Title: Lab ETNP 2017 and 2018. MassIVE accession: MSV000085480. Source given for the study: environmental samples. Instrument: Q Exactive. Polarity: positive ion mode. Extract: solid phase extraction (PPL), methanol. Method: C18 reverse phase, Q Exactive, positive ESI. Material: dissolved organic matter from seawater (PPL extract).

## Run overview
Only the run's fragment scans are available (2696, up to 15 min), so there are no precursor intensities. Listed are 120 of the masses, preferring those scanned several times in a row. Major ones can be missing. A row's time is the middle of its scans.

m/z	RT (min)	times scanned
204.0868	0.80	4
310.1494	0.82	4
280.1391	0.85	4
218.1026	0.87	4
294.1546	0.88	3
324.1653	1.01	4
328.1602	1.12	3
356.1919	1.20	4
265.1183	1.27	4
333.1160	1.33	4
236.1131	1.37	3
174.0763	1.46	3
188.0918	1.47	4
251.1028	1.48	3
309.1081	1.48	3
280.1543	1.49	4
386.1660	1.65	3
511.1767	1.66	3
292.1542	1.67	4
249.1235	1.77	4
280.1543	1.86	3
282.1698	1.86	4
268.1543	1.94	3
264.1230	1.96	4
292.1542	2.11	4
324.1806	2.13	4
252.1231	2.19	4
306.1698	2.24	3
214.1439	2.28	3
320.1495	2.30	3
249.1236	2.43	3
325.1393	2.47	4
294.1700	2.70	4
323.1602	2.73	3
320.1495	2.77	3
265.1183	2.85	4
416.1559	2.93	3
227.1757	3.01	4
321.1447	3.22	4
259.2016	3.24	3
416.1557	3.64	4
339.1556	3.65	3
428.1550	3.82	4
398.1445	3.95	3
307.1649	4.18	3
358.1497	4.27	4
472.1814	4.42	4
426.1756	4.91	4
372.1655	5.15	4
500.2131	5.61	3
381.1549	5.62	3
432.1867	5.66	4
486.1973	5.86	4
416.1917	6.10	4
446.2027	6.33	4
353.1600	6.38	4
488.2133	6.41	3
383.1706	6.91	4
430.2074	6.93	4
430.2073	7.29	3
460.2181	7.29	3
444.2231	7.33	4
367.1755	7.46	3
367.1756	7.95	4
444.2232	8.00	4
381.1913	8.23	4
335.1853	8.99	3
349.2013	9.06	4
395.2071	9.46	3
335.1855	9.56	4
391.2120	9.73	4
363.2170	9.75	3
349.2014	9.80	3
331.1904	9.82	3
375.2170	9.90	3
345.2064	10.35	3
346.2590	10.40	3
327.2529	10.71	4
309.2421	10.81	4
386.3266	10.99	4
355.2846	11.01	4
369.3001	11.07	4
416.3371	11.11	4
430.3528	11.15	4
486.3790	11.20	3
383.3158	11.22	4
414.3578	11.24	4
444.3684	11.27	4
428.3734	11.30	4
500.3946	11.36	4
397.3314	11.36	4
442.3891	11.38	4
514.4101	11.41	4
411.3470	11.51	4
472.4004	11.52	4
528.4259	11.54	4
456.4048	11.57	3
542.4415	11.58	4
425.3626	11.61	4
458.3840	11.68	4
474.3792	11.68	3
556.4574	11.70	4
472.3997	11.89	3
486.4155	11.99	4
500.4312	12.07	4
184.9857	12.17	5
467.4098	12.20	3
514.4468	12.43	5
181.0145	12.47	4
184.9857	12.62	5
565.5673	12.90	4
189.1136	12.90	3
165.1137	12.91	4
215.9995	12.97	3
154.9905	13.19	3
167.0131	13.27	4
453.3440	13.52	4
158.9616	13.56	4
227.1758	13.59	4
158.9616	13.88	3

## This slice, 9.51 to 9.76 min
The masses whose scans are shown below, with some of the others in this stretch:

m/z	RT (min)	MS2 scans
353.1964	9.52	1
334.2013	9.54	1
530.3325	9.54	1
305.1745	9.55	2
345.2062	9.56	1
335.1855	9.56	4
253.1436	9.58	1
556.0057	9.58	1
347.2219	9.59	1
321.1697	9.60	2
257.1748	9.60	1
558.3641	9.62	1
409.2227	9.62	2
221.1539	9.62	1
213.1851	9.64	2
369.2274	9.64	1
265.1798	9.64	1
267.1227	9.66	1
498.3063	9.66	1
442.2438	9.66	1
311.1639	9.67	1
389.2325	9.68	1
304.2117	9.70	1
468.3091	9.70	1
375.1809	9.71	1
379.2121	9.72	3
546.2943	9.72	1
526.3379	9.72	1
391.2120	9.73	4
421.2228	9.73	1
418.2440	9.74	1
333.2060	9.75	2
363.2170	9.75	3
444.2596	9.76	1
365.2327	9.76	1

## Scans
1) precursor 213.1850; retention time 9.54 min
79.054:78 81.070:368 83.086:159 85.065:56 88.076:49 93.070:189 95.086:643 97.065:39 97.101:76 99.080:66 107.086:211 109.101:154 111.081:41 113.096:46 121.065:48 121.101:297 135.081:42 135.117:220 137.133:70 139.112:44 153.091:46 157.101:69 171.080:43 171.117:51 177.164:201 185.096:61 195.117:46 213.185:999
Likely formula C13H24O2 ([M+H]+, ion C13H25O2+).
Peak assignments:
- 79.054 C6H7+
- 81.070 C6H9+
- 83.086 C6H11+
- 85.065 C5H9O+
- 93.070 C7H9+
- 95.086 C7H11+
- 97.065 C6H9O+
- 97.101 C7H13+
- 99.080 C6H11O+
- 107.086 C8H11+
- 109.101 C8H13+
- 111.081 C7H11O+
- 113.096 C7H13O+
- 135.117 C10H15+
- 137.133 C10H17+
- 139.112 C9H15O+
- 177.164 C13H21+
- 213.185 C13H25O2+ precursor

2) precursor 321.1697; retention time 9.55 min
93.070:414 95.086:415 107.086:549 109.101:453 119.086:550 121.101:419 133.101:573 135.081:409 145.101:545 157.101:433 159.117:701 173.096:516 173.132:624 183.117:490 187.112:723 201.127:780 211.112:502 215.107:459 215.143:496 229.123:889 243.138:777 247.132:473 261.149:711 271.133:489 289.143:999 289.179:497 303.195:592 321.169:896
Ion formula C18H25O5+; adduct and structure open.
Peak assignments:
- 93.070 C7H9+
- 95.086 C7H11+
- 107.086 C8H11+
- 109.101 C8H13+
- 119.086 C9H11+
- 121.101 C9H13+
- 133.101 C10H13+
- 135.081 C9H11O+
- 145.101 C11H13+
- 157.101 C12H13+
- 159.117 C12H15+
- 173.096 C12H13O+
- 173.132 C13H17+
- 183.117 C14H15+
- 187.112 C13H15O+
- 201.127 C14H17O+
- 211.112 C15H15O+
- 215.107 C14H15O2+
- 215.143 C15H19O+
- 229.123 C15H17O2+
- 243.138 C16H19O2+
- 247.132 C15H19O3+
- 261.149 C16H21O3+
- 271.133 C17H19O3+
- 289.143 C17H21O4+
- 321.169 C18H25O5+ precursor

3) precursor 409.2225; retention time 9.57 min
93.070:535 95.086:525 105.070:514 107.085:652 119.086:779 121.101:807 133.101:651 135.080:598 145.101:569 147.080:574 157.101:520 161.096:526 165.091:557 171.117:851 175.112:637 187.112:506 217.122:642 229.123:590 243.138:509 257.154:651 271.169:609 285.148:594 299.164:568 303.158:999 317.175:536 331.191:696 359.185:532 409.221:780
Ion formula C22H33O7+; adduct and structure open.
Peak assignments:
- 93.070 C7H9+
- 95.086 C7H11+
- 105.070 C8H9+
- 107.085 C8H11+
- 119.086 C9H11+
- 121.101 C9H13+
- 133.101 C10H13+
- 135.080 C9H11O+
- 145.101 C11H13+
- 147.080 C10H11O+
- 157.101 C12H13+
- 161.096 C11H13O+
- 165.091 C10H13O2+
- 171.117 C13H15+
- 175.112 C12H15O+
- 187.112 C13H15O+
- 217.122 C14H17O2+
- 229.123 C15H17O2+
- 243.138 C16H19O2+
- 257.154 C17H21O2+
- 271.169 C18H23O2+
- 299.164 C19H23O3+
- 303.158 C18H23O4+
- 317.175 C19H25O4+
- 331.191 C20H27O4+
- 359.185 C21H27O5+
- 409.221 C22H33O7+ precursor

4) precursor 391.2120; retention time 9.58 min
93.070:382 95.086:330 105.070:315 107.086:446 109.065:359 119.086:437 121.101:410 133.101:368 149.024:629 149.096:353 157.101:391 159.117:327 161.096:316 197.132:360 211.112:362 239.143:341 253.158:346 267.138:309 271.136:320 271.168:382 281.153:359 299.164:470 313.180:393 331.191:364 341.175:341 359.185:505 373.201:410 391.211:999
Ion formula C22H31O6+; adduct and structure open. Likely class: Prenol lipids.
Peak assignments:
- 93.070 C7H9+
- 95.086 C7H11+
- 105.070 C8H9+
- 107.086 C8H11+
- 109.065 C7H9O+
- 119.086 C9H11+
- 121.101 C9H13+
- 133.101 C10H13+
- 149.024 C8H5O3+
- 149.096 C10H13O+
- 157.101 C12H13+
- 159.117 C12H15+
- 161.096 C11H13O+
- 197.132 C15H17+
- 211.112 C15H15O+
- 239.143 C17H19O+
- 253.158 C18H21O+
- 271.168 C18H23O2+
- 281.153 C19H21O2+
- 299.164 C19H23O3+
- 313.180 C20H25O3+
- 331.191 C20H27O4+
- 341.175 C21H25O4+
- 359.185 C21H27O5+
- 373.201 C22H29O5+
- 391.211 C22H31O6+ precursor

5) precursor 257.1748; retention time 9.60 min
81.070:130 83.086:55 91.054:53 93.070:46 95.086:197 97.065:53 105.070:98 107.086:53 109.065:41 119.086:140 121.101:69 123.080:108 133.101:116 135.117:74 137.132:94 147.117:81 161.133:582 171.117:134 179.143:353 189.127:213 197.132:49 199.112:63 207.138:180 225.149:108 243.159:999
A weak lead: FA 13:2;O2 methyl ester, C14H24O4, [M+H]+.
Peak assignments:
- 81.070 C6H9+
- 83.086 C6H11+
- 91.054 C7H7+
- 93.070 C7H9+
- 95.086 C7H11+
- 97.065 C6H9O+
- 105.070 C8H9+
- 107.086 C8H11+
- 109.065 C7H9O+
- 119.086 C9H11+
- 121.101 C9H13+
- 123.080 C8H11O+
- 133.101 C10H13+
- 135.117 C10H15+
- 137.132 C10H17+
- 147.117 C11H15+
- 161.133 C12H17+
- 171.117 C13H15+
- 179.143 C12H19O+
- 189.127 C13H17O+
- 207.138 C13H19O2+
- 225.149 C13H21O3+
- 243.159 C13H23O4+

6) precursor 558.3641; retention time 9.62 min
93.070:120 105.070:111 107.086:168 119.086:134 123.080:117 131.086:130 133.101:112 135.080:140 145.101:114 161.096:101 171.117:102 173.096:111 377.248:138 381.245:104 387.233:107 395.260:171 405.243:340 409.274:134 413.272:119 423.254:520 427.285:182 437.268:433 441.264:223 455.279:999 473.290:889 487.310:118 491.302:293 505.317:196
Likely formula C29H48O9 ([M+NH4]+, ion C29H52NO9+).
Peak assignments:
- 93.070 C7H9+
- 105.070 C8H9+
- 107.086 C8H11+
- 119.086 C9H11+
- 123.080 C8H11O+
- 131.086 C10H11+
- 133.101 C10H13+
- 135.080 C9H11O+
- 145.101 C11H13+
- 161.096 C11H13O+
- 171.117 C13H15+
- 173.096 C12H13O+
- 395.260 C26H35O3+
- 409.274 C27H37O3+
- 427.285 C27H39O4+
- 441.264 C27H37O5+
- 455.279 C28H39O5+
- 473.290 C28H41O6+
- 491.302 C28H43O7+
- 505.317 C29H45O7+

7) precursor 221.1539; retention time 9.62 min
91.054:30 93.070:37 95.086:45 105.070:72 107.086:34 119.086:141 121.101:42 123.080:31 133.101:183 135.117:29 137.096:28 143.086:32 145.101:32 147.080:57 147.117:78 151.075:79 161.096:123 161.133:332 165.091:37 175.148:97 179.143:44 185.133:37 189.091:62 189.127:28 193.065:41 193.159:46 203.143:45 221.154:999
Ion formula C14H21O2+; adduct and structure open.
Peak assignments:
- 91.054 C7H7+
- 93.070 C7H9+
- 95.086 C7H11+
- 105.070 C8H9+
- 107.086 C8H11+
- 119.086 C9H11+
- 121.101 C9H13+
- 123.080 C8H11O+
- 133.101 C10H13+
- 135.117 C10H15+
- 137.096 C9H13O+
- 143.086 C11H11+
- 145.101 C11H13+
- 147.080 C10H11O+
- 147.117 C11H15+
- 151.075 C9H11O2+
- 161.096 C11H13O+
- 161.133 C12H17+
- 165.091 C10H13O2+
- 175.148 C13H19+
- 179.143 C12H19O+
- 185.133 C14H17+
- 189.127 C13H17O+
- 193.159 C13H21O+
- 203.143 C14H19O+
- 221.154 C14H21O2+ precursor

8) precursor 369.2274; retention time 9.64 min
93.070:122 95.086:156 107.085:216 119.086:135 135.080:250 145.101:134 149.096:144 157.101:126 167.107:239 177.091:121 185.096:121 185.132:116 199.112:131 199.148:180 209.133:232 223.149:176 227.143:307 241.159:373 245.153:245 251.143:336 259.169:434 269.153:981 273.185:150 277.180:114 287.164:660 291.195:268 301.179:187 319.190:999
Likely formula C20H32O6 ([M+H]+, ion C20H33O6+).
Peak assignments:
- 93.070 C7H9+
- 95.086 C7H11+
- 107.085 C8H11+
- 119.086 C9H11+
- 135.080 C9H11O+
- 145.101 C11H13+
- 149.096 C10H13O+
- 157.101 C12H13+
- 167.107 C10H15O2+
- 177.091 C11H13O2+
- 185.096 C13H13O+
- 185.132 C14H17+
- 199.112 C14H15O+
- 199.148 C15H19+
- 223.149 C17H19+
- 241.159 C17H21O+
- 251.143 C18H19O+
- 259.169 C17H23O2+
- 269.153 C18H21O2+
- 273.185 C18H25O2+
- 277.180 C17H25O3+
- 287.164 C18H23O3+
- 291.195 C18H27O3+
- 301.179 C19H25O3+
- 319.190 C19H27O4+

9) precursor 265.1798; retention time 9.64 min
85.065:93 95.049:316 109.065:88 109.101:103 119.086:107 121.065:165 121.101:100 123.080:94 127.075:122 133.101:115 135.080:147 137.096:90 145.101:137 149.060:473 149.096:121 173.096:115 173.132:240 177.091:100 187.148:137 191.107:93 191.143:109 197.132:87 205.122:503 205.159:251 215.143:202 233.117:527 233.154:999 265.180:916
Likely formula C16H24O3 ([M+H]+, ion C16H25O3+).
Peak assignments:
- 85.065 C5H9O+
- 95.049 C6H7O+
- 109.065 C7H9O+
- 109.101 C8H13+
- 119.086 C9H11+
- 121.065 C8H9O+
- 121.101 C9H13+
- 123.080 C8H11O+
- 127.075 C7H11O2+
- 133.101 C10H13+
- 135.080 C9H11O+
- 137.096 C9H13O+
- 145.101 C11H13+
- 149.060 C9H9O2+
- 149.096 C10H13O+
- 173.132 C13H17+
- 177.091 C11H13O2+
- 187.148 C14H19+
- 191.107 C12H15O2+
- 191.143 C13H19O+
- 197.132 C15H17+
- 205.122 C13H17O2+
- 205.159 C14H21O+
- 215.143 C15H19O+
- 233.154 C15H21O2+
- 265.180 C16H25O3+ precursor

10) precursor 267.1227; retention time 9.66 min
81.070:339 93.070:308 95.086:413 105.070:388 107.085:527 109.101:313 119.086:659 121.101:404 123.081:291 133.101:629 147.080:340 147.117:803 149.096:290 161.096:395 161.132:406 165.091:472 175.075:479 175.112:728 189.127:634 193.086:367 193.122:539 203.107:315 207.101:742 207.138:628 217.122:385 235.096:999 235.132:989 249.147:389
Ion formula C14H19O5+; adduct and structure open.
Peak assignments:
- 81.070 C6H9+
- 93.070 C7H9+
- 95.086 C7H11+
- 105.070 C8H9+
- 107.085 C8H11+
- 109.101 C8H13+
- 119.086 C9H11+
- 121.101 C9H13+
- 123.081 C8H11O+
- 133.101 C10H13+
- 147.080 C10H11O+
- 147.117 C11H15+
- 149.096 C10H13O+
- 161.096 C11H13O+
- 161.132 C12H17+
- 165.091 C10H13O2+
- 175.075 C11H11O2+
- 175.112 C12H15O+
- 189.127 C13H17O+
- 193.086 C11H13O3+
- 193.122 C12H17O2+
- 203.107 C13H15O2+
- 207.101 C12H15O3+
- 235.096 C13H15O4+

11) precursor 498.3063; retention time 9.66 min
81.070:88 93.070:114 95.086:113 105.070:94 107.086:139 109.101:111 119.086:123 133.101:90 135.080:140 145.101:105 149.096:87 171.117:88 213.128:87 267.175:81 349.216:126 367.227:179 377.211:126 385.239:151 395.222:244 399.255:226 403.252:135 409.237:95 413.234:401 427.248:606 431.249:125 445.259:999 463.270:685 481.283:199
Likely formula C26H40O8 ([M+NH4]+, ion C26H44NO8+).
Peak assignments:
- 81.070 C6H9+
- 93.070 C7H9+
- 95.086 C7H11+
- 105.070 C8H9+
- 107.086 C8H11+
- 109.101 C8H13+
- 119.086 C9H11+
- 133.101 C10H13+
- 135.080 C9H11O+
- 145.101 C11H13+
- 149.096 C10H13O+
- 171.117 C13H15+
- 213.128 C15H17O+
- 267.175 C19H23O+
- 349.216 C24H29O2+
- 367.227 C24H31O3+
- 395.222 C25H31O4+
- 409.237 C26H33O4+
- 413.234 C25H33O5+
- 427.248 C26H35O5+
- 445.259 C26H37O6+
- 463.270 C26H39O7+

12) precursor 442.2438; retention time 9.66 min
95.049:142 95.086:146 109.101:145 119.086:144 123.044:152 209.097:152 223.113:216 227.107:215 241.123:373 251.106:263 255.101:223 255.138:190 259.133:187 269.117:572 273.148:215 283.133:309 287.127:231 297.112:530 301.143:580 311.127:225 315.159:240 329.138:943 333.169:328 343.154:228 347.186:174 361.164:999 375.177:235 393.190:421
Likely formula C22H32O8 ([M+NH4]+, ion C22H36NO8+).
Peak assignments:
- 95.049 C6H7O+
- 95.086 C7H11+
- 109.101 C8H13+
- 119.086 C9H11+
- 123.044 C7H7O2+
- 227.107 C15H15O2+
- 241.123 C16H17O2+
- 311.127 C19H19O4+
- 315.159 C19H23O4+
- 329.138 C19H21O5+
- 333.169 C19H25O5+
- 343.154 C20H23O5+
- 347.186 C20H27O5+
- 361.164 C20H25O6+
- 393.190 C21H29O7+

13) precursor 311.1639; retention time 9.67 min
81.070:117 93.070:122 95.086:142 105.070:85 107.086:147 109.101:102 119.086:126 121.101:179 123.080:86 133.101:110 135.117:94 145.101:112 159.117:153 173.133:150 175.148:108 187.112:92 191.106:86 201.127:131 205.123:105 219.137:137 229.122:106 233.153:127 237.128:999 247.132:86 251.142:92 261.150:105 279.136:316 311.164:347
Ion formula C20H23O3+; adduct and structure open.
Peak assignments:
- 81.070 C6H9+
- 93.070 C7H9+
- 95.086 C7H11+
- 105.070 C8H9+
- 107.086 C8H11+
- 109.101 C8H13+
- 119.086 C9H11+
- 121.101 C9H13+
- 123.080 C8H11O+
- 133.101 C10H13+
- 135.117 C10H15+
- 145.101 C11H13+
- 159.117 C12H15+
- 173.133 C13H17+
- 175.148 C13H19+
- 187.112 C13H15O+
- 191.106 C12H15O2+
- 201.127 C14H17O+
- 205.123 C13H17O2+
- 219.137 C14H19O2+
- 229.122 C15H17O2+
- 237.128 C17H17O+
- 247.132 C15H19O3+
- 251.142 C18H19O+
- 311.164 C20H23O3+ precursor

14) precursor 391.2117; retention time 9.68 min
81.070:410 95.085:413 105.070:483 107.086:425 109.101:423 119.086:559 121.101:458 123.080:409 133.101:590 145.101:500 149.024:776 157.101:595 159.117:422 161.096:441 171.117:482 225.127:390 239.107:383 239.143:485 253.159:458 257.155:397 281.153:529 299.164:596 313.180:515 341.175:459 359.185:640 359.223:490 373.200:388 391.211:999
Ion formula C22H31O6+; adduct and structure open.
Peak assignments:
- 81.070 C6H9+
- 95.085 C7H11+
- 105.070 C8H9+
- 107.086 C8H11+
- 109.101 C8H13+
- 119.086 C9H11+
- 121.101 C9H13+
- 123.080 C8H11O+
- 133.101 C10H13+
- 145.101 C11H13+
- 149.024 C8H5O3+
- 157.101 C12H13+
- 159.117 C12H15+
- 161.096 C11H13O+
- 171.117 C13H15+
- 225.127 C16H17O+
- 239.143 C17H19O+
- 253.159 C18H21O+
- 257.155 C17H21O2+
- 281.153 C19H21O2+
- 299.164 C19H23O3+
- 313.180 C20H25O3+
- 341.175 C21H25O4+
- 359.185 C21H27O5+
- 373.200 C22H29O5+
- 391.211 C22H31O6+ precursor

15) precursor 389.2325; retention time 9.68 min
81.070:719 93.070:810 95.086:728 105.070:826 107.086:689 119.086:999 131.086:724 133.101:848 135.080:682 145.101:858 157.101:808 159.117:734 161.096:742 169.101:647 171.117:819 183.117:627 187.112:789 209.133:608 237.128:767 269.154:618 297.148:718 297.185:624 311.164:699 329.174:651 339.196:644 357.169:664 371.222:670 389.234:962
Ion formula C23H33O5+; adduct and structure open.
Peak assignments:
- 81.070 C6H9+
- 93.070 C7H9+
- 95.086 C7H11+
- 105.070 C8H9+
- 107.086 C8H11+
- 119.086 C9H11+
- 131.086 C10H11+
- 133.101 C10H13+
- 135.080 C9H11O+
- 145.101 C11H13+
- 157.101 C12H13+
- 159.117 C12H15+
- 161.096 C11H13O+
- 169.101 C13H13+
- 171.117 C13H15+
- 183.117 C14H15+
- 187.112 C13H15O+
- 209.133 C16H17+
- 269.154 C18H21O2+
- 297.185 C20H25O2+
- 311.164 C20H23O3+
- 329.174 C20H25O4+
- 339.196 C22H27O3+
- 371.222 C23H31O4+
- 389.234 C23H33O5+ precursor

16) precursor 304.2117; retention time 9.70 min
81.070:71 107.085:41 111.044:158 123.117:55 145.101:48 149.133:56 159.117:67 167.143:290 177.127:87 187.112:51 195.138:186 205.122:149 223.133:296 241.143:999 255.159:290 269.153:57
Likely formula C15H26O5 ([M+NH4]+, ion C15H30NO5+).
Peak assignments:
- 81.070 C6H9+
- 107.085 C8H11+
- 111.044 C6H7O2+
- 123.117 C9H15+
- 145.101 C11H13+
- 149.133 C11H17+
- 159.117 C12H15+
- 167.143 C11H19O+
- 177.127 C12H17O+
- 187.112 C13H15O+
- 195.138 C12H19O2+
- 205.122 C13H17O2+
- 223.133 C13H19O3+
- 241.143 C13H21O4+
- 255.159 C14H23O4+

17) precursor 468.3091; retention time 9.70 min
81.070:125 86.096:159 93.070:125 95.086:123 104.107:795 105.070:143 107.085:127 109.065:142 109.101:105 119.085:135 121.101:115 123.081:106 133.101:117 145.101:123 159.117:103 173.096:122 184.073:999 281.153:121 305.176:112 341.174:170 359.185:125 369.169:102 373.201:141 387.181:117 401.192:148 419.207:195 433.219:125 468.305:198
Level 3: LPC 14:0 | C22H46NO7P | [M+H]+.
Peak assignments:
- 81.070 C6H9+
- 86.096 C5H12N+
- 93.070 C7H9+
- 95.086 C7H11+
- 104.107 C5H14NO+
- 105.070 C8H9+
- 107.085 C8H11+
- 109.065 C7H9O+
- 109.101 C8H13+
- 119.085 C9H11+
- 121.101 C9H13+
- 123.081 C8H11O+
- 133.101 C10H13+
- 145.101 C11H13+
- 159.117 C12H15+
- 173.096 C12H13O+
- 184.073 C5H15NO4P+
- 468.305 C22H47NO7P+ precursor

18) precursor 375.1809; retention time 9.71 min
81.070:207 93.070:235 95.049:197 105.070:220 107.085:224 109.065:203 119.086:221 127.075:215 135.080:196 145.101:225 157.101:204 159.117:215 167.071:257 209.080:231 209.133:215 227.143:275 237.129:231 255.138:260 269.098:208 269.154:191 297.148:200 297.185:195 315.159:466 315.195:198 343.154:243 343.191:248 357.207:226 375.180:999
Ion formula C21H27O6+; adduct and structure open.
Peak assignments:
- 81.070 C6H9+
- 93.070 C7H9+
- 95.049 C6H7O+
- 105.070 C8H9+
- 107.085 C8H11+
- 109.065 C7H9O+
- 119.086 C9H11+
- 127.075 C7H11O2+
- 135.080 C9H11O+
- 145.101 C11H13+
- 157.101 C12H13+
- 159.117 C12H15+
- 167.071 C9H11O3+
- 209.080 C11H13O4+
- 209.133 C16H17+
- 227.143 C16H19O+
- 255.138 C17H19O2+
- 269.154 C18H21O2+
- 297.148 C19H21O3+
- 297.185 C20H25O2+
- 315.159 C19H23O4+
- 343.154 C20H23O5+
- 375.180 C21H27O6+ precursor

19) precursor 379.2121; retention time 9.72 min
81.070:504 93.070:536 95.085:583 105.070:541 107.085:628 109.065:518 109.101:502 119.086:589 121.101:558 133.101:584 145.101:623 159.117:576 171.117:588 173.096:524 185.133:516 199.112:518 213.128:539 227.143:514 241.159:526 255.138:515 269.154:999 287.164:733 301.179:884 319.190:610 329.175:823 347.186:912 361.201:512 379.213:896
Likely formula C21H30O6 ([M+H]+, ion C21H31O6+).
Peak assignments:
- 81.070 C6H9+
- 93.070 C7H9+
- 95.085 C7H11+
- 105.070 C8H9+
- 107.085 C8H11+
- 109.065 C7H9O+
- 109.101 C8H13+
- 119.086 C9H11+
- 121.101 C9H13+
- 133.101 C10H13+
- 145.101 C11H13+
- 159.117 C12H15+
- 171.117 C13H15+
- 173.096 C12H13O+
- 185.133 C14H17+
- 199.112 C14H15O+
- 213.128 C15H17O+
- 227.143 C16H19O+
- 241.159 C17H21O+
- 269.154 C18H21O2+
- 287.164 C18H23O3+
- 301.179 C19H25O3+
- 319.190 C19H27O4+
- 329.175 C20H25O4+
- 347.186 C20H27O5+
- 361.201 C21H29O5+
- 379.213 C21H31O6+ precursor

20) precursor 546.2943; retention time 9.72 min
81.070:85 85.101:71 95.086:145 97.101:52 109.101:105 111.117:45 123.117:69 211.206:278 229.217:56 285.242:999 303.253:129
A weak lead: SQMG 14:0, C23H44O11S, [M+NH4]+.
Peak assignments:
- 81.070 C6H9+
- 85.101 C6H13+
- 95.086 C7H11+
- 97.101 C7H13+
- 109.101 C8H13+
- 111.117 C8H15+
- 123.117 C9H15+
- 211.206 C14H27O+
- 229.217 C14H29O2+
- 285.242 C17H33O3+
- 303.253 C17H35O4+

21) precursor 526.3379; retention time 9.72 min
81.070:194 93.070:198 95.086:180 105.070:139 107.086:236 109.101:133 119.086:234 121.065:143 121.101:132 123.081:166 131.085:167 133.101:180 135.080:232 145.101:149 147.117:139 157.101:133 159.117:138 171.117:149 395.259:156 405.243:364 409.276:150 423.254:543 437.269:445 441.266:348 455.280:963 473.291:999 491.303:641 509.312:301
Likely formula C28H44O8 ([M+NH4]+, ion C28H48NO8+).
Peak assignments:
- 81.070 C6H9+
- 93.070 C7H9+
- 95.086 C7H11+
- 105.070 C8H9+
- 107.086 C8H11+
- 109.101 C8H13+
- 119.086 C9H11+
- 121.065 C8H9O+
- 121.101 C9H13+
- 123.081 C8H11O+
- 131.085 C10H11+
- 133.101 C10H13+
- 135.080 C9H11O+
- 145.101 C11H13+
- 147.117 C11H15+
- 157.101 C12H13+
- 159.117 C12H15+
- 171.117 C13H15+
- 395.259 C26H35O3+
- 423.254 C27H35O4+
- 437.269 C28H37O4+
- 455.280 C28H39O5+
- 473.291 C28H41O6+
- 509.312 C28H45O8+

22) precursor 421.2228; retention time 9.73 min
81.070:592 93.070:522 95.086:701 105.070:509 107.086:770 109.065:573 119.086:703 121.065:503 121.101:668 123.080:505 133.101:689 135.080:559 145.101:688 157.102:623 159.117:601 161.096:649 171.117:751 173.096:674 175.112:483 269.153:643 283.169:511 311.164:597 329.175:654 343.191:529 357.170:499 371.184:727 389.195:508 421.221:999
Ion formula C23H33O7+; adduct and structure open.
Peak assignments:
- 81.070 C6H9+
- 93.070 C7H9+
- 95.086 C7H11+
- 105.070 C8H9+
- 107.086 C8H11+
- 109.065 C7H9O+
- 119.086 C9H11+
- 121.065 C8H9O+
- 121.101 C9H13+
- 123.080 C8H11O+
- 133.101 C10H13+
- 135.080 C9H11O+
- 145.101 C11H13+
- 157.102 C12H13+
- 159.117 C12H15+
- 161.096 C11H13O+
- 171.117 C13H15+
- 173.096 C12H13O+
- 175.112 C12H15O+
- 269.153 C18H21O2+
- 283.169 C19H23O2+
- 311.164 C20H23O3+
- 329.175 C20H25O4+
- 343.191 C21H27O4+
- 357.170 C21H25O5+
- 371.184 C22H27O5+
- 389.195 C22H29O6+
- 421.221 C23H33O7+ precursor

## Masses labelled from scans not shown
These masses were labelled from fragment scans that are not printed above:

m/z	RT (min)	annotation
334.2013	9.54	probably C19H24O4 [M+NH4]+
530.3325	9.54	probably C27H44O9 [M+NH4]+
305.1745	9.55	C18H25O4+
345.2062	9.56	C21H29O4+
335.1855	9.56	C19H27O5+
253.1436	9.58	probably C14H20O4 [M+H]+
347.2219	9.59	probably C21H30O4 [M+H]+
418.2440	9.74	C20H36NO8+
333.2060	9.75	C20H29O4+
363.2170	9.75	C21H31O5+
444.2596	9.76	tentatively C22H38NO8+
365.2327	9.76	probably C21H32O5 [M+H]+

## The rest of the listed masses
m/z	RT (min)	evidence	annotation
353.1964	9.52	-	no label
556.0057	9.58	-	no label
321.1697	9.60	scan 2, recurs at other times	C18H25O5+ (perhaps background, or a peak's tail)
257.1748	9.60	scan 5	tentatively FA 13:2;O2 methyl ester, C14H24O4 [M+H]+
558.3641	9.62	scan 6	probably C29H48O9 [M+NH4]+
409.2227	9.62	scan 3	C22H33O7+
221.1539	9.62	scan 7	C14H21O2+
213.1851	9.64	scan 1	probably C13H24O2 [M+H]+
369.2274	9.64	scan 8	probably C20H32O6 [M+H]+
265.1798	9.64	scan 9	probably C16H24O3 [M+H]+
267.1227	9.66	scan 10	C14H19O5+
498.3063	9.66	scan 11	probably C26H40O8 [M+NH4]+
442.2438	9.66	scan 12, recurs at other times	probably C22H32O8 [M+NH4]+ (perhaps background, or a peak's tail)
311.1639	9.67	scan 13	C20H23O3+
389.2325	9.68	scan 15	C23H33O5+
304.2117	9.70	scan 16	probably C15H26O5 [M+NH4]+
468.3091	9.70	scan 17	LPC 14:0, C22H46NO7P [M+H]+
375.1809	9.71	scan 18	C21H27O6+
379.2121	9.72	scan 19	probably C21H30O6 [M+H]+
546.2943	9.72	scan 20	tentatively SQMG 14:0, C23H44O11S [M+NH4]+
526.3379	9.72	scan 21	probably C28H44O8 [M+NH4]+
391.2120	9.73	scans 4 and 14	C22H31O6+
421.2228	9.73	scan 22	C23H33O7+